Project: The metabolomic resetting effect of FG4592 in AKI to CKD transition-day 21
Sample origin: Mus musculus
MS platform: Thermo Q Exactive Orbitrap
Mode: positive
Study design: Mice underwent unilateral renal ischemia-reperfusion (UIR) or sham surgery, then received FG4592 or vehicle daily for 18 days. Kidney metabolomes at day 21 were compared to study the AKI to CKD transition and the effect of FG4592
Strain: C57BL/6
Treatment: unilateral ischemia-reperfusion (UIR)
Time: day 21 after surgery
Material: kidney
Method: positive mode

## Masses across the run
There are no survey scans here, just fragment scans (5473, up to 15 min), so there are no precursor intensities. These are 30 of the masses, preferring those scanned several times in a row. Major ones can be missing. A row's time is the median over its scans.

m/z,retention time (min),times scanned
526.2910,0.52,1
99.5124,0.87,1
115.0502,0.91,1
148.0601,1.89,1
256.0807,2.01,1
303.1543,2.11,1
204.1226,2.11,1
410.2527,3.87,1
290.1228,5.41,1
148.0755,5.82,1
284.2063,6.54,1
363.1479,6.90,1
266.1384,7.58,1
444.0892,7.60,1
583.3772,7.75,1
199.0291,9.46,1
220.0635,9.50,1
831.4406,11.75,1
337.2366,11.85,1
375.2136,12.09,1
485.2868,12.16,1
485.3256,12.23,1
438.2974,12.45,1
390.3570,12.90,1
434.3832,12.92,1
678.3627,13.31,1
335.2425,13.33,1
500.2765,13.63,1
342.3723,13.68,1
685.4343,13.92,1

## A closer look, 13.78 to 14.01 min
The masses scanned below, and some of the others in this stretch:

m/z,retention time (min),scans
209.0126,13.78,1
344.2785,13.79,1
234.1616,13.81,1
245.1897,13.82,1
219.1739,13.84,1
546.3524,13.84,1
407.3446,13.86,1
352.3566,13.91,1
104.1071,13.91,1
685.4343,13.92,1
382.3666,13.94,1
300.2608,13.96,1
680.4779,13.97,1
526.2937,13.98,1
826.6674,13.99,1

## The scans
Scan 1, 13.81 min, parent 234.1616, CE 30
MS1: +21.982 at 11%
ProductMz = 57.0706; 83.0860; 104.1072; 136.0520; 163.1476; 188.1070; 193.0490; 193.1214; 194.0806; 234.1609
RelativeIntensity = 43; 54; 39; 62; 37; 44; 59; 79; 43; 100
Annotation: Small ions: 104.1072 C5H14NO+, 83.0860 C6H11+.

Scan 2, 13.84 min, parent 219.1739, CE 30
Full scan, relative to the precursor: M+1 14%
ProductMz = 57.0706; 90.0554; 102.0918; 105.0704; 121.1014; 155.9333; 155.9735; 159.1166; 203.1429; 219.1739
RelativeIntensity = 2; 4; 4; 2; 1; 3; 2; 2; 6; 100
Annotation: The ion is C15H23O+.

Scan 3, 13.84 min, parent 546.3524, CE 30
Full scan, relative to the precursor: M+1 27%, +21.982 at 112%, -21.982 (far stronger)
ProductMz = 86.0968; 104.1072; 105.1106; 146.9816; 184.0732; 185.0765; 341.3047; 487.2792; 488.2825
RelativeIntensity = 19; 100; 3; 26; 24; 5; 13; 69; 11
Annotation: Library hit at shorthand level: LPC 18:0 | C26H54NO7P | [M+Na]+. Compound class: lysophosphatidylcholine.

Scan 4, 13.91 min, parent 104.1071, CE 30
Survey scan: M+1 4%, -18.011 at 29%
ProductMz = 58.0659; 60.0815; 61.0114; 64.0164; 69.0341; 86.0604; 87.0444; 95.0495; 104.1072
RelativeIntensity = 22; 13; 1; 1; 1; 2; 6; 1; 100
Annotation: [M]+ of C5H14NO: Choline, C[N+](C)(C)CCO. Class: Organonitrogen compounds.
Candidates for C5H14NO [M]+, with the chance of each: 0.94 Choline, C[N+](C)(C)CCO; 0.06 something else

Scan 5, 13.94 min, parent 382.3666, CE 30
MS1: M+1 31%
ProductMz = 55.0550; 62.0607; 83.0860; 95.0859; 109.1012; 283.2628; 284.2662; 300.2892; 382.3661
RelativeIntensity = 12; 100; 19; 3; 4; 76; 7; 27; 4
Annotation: Level 3: NAE 22:1 | C24H47NO2 | [M+H]+. Double-bond position and branching are not determined.

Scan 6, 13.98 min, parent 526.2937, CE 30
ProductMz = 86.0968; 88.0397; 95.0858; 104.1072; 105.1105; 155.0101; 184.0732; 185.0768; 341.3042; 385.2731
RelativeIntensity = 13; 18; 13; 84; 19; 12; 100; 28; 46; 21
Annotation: The ion is C27H45NO7P+. Class: Glycerophospholipids.

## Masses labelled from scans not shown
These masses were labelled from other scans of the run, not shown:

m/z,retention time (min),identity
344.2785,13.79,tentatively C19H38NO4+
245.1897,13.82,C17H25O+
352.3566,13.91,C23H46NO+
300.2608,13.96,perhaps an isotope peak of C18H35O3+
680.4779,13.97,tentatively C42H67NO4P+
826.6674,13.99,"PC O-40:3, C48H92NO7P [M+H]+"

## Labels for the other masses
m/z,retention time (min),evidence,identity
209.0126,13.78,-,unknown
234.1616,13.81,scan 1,unknown
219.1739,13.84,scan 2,C15H23O+
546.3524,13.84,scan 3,"putatively LPC 18:0, C26H54NO7P [M+Na]+"
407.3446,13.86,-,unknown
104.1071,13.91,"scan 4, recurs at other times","Choline, C5H14NO [M]+ (perhaps background, or a peak's tail)"
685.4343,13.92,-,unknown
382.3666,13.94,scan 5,"NAE 22:1, C24H47NO2 [M+H]+"
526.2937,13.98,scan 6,C27H45NO7P+